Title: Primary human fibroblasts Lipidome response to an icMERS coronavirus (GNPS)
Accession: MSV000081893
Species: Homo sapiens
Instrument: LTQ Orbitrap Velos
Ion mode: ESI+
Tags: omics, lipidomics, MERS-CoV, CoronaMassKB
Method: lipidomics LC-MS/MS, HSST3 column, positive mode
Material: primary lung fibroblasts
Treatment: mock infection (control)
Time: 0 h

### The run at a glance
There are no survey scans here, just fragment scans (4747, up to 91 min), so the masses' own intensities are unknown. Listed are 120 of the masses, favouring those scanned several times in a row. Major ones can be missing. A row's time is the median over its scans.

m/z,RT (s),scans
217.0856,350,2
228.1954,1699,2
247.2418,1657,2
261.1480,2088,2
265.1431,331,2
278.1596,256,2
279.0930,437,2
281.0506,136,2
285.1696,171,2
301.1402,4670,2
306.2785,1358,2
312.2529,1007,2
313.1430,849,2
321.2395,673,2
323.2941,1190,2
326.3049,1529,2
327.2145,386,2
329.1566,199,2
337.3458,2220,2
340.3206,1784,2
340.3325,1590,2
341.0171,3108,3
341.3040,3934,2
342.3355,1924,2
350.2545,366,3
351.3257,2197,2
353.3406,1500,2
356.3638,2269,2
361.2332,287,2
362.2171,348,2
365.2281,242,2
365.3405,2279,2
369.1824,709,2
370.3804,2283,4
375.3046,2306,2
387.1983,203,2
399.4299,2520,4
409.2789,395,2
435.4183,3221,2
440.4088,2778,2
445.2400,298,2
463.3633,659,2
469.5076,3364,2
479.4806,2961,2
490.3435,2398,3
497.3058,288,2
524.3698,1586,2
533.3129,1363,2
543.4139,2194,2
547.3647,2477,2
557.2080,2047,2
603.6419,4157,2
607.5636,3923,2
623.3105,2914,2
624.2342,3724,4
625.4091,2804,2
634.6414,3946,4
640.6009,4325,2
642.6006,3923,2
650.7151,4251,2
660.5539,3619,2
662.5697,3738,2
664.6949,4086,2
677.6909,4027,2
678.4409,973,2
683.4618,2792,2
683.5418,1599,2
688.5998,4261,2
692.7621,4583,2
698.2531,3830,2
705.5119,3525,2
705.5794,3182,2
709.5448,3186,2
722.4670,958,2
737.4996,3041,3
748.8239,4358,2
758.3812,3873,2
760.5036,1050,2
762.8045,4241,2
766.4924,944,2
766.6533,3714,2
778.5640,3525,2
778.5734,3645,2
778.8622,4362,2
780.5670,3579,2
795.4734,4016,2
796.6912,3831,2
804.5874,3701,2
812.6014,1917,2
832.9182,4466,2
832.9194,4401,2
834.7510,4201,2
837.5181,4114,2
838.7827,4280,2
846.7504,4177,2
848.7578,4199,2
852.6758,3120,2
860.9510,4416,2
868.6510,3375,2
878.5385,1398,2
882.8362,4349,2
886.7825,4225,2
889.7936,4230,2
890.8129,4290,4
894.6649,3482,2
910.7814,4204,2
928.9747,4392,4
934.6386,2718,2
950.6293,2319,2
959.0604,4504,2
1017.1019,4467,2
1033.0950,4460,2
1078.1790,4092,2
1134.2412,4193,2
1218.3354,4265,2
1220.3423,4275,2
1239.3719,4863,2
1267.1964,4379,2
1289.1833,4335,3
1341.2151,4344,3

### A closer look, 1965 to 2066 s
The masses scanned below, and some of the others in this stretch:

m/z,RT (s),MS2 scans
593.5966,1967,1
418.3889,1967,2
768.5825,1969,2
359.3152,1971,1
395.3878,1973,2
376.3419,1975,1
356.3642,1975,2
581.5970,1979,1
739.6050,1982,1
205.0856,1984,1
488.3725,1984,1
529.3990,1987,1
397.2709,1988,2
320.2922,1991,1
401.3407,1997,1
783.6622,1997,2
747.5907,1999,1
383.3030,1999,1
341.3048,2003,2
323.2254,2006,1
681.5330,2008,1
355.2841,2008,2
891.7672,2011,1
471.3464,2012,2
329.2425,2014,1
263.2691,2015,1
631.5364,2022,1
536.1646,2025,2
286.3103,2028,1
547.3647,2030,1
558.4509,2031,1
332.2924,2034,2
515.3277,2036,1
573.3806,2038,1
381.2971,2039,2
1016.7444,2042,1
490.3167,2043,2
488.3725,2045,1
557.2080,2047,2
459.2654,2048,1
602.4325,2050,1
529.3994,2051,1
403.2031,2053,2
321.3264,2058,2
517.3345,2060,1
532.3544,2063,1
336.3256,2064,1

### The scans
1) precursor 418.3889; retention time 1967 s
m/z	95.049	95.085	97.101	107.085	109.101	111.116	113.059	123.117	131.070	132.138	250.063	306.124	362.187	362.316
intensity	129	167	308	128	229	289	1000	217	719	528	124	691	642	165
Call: By mass alone: 132.138 C7H18NO+, 123.117 C9H15+, 111.116 C8H15+, 109.101 C8H13+, 107.085 C8H11+, 97.101 C7H13+, 95.085 C7H11+.

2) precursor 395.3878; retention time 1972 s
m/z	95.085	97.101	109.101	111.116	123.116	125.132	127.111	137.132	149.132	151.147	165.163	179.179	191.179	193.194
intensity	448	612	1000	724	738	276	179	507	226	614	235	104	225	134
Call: Ion C26H51O2+, likely [M+H]+ of C26H50O2; structure open. Estimated probability 0.81.
Annotated peaks: 95.085 = C7H11+; 97.101 = C7H13+; 109.101 = C8H13+; 111.116 = C8H15+; 123.116 = C9H15+; 125.132 = C9H17+; 127.111 = C8H15O+; 137.132 = C10H17+; 149.132 = C11H17+; 151.147 = C11H19+; 165.163 = C12H21+; 179.179 = C13H23+; 191.179 = C14H23+; 193.194 = C14H25+

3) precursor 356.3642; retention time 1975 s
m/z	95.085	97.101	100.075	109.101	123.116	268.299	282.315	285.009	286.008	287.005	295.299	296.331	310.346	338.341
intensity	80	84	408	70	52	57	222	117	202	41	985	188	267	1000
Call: By mass alone: 123.116 C9H15+, 109.101 C8H13+, 97.101 C7H13+, 95.085 C7H11+.

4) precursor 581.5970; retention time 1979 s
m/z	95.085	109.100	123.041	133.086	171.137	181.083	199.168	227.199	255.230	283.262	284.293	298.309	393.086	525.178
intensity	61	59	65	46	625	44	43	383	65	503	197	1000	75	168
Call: By mass alone: 109.100 C8H13+, 95.085 C7H11+. Tentative formulas, best first: C37H77N2O2+, score 0.38.

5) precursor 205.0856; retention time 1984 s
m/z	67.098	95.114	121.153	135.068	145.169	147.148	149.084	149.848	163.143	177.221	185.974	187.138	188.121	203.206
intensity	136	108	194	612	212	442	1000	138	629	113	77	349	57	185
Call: Ion formula probably C12H13O3+. This scan alone may not settle the call. Some main peaks are unassigned, so the spectrum may be mixed.

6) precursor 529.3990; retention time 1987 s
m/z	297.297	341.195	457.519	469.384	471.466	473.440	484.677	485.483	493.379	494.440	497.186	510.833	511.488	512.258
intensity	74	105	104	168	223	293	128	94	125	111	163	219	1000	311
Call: Ion formula probably C32H53N2O4+. This scan alone may not settle the call.

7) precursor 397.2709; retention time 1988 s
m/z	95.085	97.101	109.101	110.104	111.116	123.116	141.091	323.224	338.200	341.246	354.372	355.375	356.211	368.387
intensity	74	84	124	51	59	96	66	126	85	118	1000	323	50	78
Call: By mass alone: 123.116 C9H15+, 111.116 C8H15+, 109.101 C8H13+, 97.101 C7H13+, 95.085 C7H11+.

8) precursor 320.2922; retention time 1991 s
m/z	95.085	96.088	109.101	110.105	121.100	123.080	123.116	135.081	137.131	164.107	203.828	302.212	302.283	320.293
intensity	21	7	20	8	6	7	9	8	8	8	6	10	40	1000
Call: Losses from the precursor: H2O to 302.283. Tentative formulas, best first: C21H38NO+, score 0.90. Top candidate: [M+H]+ of C21H37NO. If C21H38NO+: peaks explained: 302.283 C21H36N+, 164.107 C10H14NO+, 137.131 C10H17+, 135.081 C9H11O+, 123.116 C9H15+, 123.080 C8H11O+, 121.100 C9H13+, 109.101 C8H13+, 95.085 C7H11+.

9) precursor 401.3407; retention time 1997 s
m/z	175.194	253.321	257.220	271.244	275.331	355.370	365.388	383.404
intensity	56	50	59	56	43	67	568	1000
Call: Ion formula probably C27H45O2+. Some main peaks are unassigned, so the spectrum may be mixed.

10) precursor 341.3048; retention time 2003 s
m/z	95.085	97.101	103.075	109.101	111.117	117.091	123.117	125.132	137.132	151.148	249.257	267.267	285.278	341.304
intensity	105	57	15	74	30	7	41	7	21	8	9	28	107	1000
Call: Probably MG 18:0, C21H42O4, as [M+H-H2O]+. Estimated probability 0.83.
Annotated peaks: 95.085 = C7H11+; 97.101 = C7H13+; 103.075 = C5H11O2+; 109.101 = C8H13+; 111.117 = C8H15+; 117.091 = C6H13O2+; 123.117 = C9H15+; 125.132 = C9H17+; 137.132 = C10H17+; 151.148 = C11H19+; 249.257 = C18H33+; 267.267 = C18H35O+; 285.278 = C18H37O2+; 341.304 = C21H41O3+ precursor

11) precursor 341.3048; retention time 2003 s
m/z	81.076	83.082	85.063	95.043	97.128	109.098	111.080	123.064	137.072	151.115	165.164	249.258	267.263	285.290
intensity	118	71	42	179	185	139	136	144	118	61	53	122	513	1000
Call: Ion formula C21H41O3+; adduct and structure open. This scan alone may not settle the call.

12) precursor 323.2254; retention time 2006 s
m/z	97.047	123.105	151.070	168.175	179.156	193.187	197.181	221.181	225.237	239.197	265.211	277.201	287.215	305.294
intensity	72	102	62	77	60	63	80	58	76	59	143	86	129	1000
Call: By mass alone: 168.175 C11H22N+.

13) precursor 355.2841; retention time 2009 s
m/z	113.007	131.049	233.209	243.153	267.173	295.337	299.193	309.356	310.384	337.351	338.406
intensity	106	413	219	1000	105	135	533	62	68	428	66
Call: Ion formula probably C21H39O4+. Some main peaks are unassigned, so the spectrum may be mixed.

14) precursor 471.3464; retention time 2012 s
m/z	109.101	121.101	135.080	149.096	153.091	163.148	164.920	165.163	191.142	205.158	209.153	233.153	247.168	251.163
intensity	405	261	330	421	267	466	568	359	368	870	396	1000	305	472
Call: Ion C30H47O4+, likely [M+H]+ of C30H46O4; structure open. Estimated probability 0.79.
Annotated peaks: 109.101 = C8H13+; 121.101 = C9H13+; 135.080 = C9H11O+; 149.096 = C10H13O+; 153.091 = C9H13O2+; 163.148 = C12H19+; 165.163 = C12H21+; 191.142 = C13H19O+; 205.158 = C14H21O+; 209.153 = C13H21O2+; 233.153 = C15H21O2+; 247.168 = C16H23O2+; 251.163 = C15H23O3+

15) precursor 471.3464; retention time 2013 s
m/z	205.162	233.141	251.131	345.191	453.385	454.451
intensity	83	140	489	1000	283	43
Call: Ion formula probably C30H47O4+. Some main peaks are unassigned, so the spectrum may be mixed.

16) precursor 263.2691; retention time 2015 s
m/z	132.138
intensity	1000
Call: Ion formula probably C14H35N2O2+. Estimated probability 0.74.
Annotated peaks: 132.138 = C7H18NO+

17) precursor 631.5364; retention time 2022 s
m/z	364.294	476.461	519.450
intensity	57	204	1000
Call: Likely inorganic or metal-containing ion. This scan alone may not settle the call. Estimated probability 0.78.

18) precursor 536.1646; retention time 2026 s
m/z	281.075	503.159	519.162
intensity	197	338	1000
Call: Likely siloxane background ion. This scan alone may not settle the call. Estimated probability 0.93.

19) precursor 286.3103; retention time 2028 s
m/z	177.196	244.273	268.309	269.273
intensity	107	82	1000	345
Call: Ion formula probably C18H40NO+. This scan alone may not settle the call.

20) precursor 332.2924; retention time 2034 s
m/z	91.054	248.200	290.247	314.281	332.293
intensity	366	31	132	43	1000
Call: Ion C22H38NO+, likely [M+H]+ of C22H37NO; structure open. Estimated probability 0.78.
Annotated peaks: 91.054 = C7H7+; 248.200 = C16H26NO+; 290.247 = C19H32NO+; 314.281 = C22H36N+; 332.293 = C22H38NO+ precursor

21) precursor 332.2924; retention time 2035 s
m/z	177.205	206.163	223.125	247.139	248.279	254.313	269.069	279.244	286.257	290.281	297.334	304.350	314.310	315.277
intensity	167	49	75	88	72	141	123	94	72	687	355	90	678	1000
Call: Ion formula probably C22H38NO+. This scan alone may not settle the call.

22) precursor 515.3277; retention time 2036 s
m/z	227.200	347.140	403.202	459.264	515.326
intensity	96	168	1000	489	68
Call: Ion C31H48O4P+, likely [M+H]+ of C31H47O4P; structure open. Estimated probability 0.85.
Annotated peaks: 347.140 = C19H24O4P+; 403.202 = C23H32O4P+; 459.264 = C27H40O4P+; 515.326 = C31H48O4P+ precursor

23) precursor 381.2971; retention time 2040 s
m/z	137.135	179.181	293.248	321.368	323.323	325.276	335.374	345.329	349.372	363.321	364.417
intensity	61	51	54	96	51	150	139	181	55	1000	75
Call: Ion formula probably C21H42NaO4+. This scan alone may not settle the call.

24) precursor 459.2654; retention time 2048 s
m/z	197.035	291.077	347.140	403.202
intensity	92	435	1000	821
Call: Ion formula probably C27H40O4P+. Estimated probability 0.54.
Annotated peaks: 197.035 = C9H10O3P+; 291.077 = C15H16O4P+; 347.140 = C19H24O4P+; 403.202 = C23H32O4P+

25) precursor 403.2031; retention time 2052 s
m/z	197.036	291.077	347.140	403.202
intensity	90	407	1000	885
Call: Ion formula probably C23H32O4P+. Estimated probability 0.60.
Annotated peaks: 197.036 = C9H10O3P+; 291.077 = C15H16O4P+; 347.140 = C19H24O4P+; 403.202 = C23H32O4P+ precursor
Ranked candidates for C23H31O4P [M+H]+: Cc1cc2c(c(C(C)(C)C)c1)OP(=O)(O)Oc1c(cc(C)cc1C(C)(C)C)C2 (0.16); other (0.84)

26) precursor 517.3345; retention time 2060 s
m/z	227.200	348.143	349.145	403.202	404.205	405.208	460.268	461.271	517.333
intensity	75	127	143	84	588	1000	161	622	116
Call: Losses from the precursor: C4H8 to 461.271. Tentative formulas, best first: C27H49O9+, score 0.26.

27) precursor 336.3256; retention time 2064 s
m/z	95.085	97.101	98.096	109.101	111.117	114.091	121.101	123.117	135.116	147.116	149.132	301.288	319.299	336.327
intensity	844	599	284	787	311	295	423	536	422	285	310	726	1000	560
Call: Tentatively the lipid FA 22:2 amide (C22H41NO, [M+H]+). Estimated probability 0.79.
Annotated peaks: 95.085 = C7H11+; 97.101 = C7H13+; 98.096 = C6H12N+; 109.101 = C8H13+; 111.117 = C8H15+; 114.091 = C6H12NO+; 121.101 = C9H13+; 123.117 = C9H15+; 135.116 = C10H15+; 147.116 = C11H15+; 149.132 = C11H17+; 301.288 = C22H37+; 319.299 = C22H39O+; 336.327 = C22H42NO+ precursor

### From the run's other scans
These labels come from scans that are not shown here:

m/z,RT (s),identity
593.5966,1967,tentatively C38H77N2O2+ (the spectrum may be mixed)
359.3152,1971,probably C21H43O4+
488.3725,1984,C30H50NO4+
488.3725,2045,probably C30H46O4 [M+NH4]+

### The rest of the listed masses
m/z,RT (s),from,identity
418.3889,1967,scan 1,no label
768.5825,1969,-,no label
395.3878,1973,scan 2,probably C26H50O2 [M+H]+
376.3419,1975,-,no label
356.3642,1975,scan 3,no label
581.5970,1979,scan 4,no label
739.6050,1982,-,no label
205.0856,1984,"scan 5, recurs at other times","tentatively C12H13O3+ (the spectrum may be mixed) (perhaps background, or a peak's tail)"
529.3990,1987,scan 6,tentatively C32H53N2O4+
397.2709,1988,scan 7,no label
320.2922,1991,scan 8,no label
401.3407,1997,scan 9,tentatively C27H45O2+ (the spectrum may be mixed)
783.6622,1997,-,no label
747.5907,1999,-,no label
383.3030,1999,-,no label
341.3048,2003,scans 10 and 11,"likely MG 18:0, C21H42O4 [M+H-H2O]+"
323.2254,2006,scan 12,no label
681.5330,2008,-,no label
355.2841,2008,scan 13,tentatively C21H39O4+ (the spectrum may be mixed)
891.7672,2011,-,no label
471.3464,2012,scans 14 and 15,probably C30H46O4 [M+H]+
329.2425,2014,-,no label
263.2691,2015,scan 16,tentatively C14H35N2O2+
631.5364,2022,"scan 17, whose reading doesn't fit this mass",no label
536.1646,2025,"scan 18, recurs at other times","probably a siloxane background ion (perhaps background, or a peak's tail)"
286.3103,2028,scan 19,tentatively C18H40NO+
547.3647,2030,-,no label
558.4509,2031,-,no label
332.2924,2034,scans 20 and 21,probably C22H37NO [M+H]+
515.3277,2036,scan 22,probably C31H47O4P [M+H]+
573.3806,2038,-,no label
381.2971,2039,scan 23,tentatively C21H42NaO4+
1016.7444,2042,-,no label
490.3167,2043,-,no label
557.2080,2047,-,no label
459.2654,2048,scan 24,tentatively C27H40O4P+
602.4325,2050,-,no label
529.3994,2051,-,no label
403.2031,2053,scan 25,tentatively C23H32O4P+
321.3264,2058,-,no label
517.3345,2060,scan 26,no label
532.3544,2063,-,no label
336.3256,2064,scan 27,"tentatively FA 22:2 amide, C22H41NO [M+H]+, usually a lab contaminant"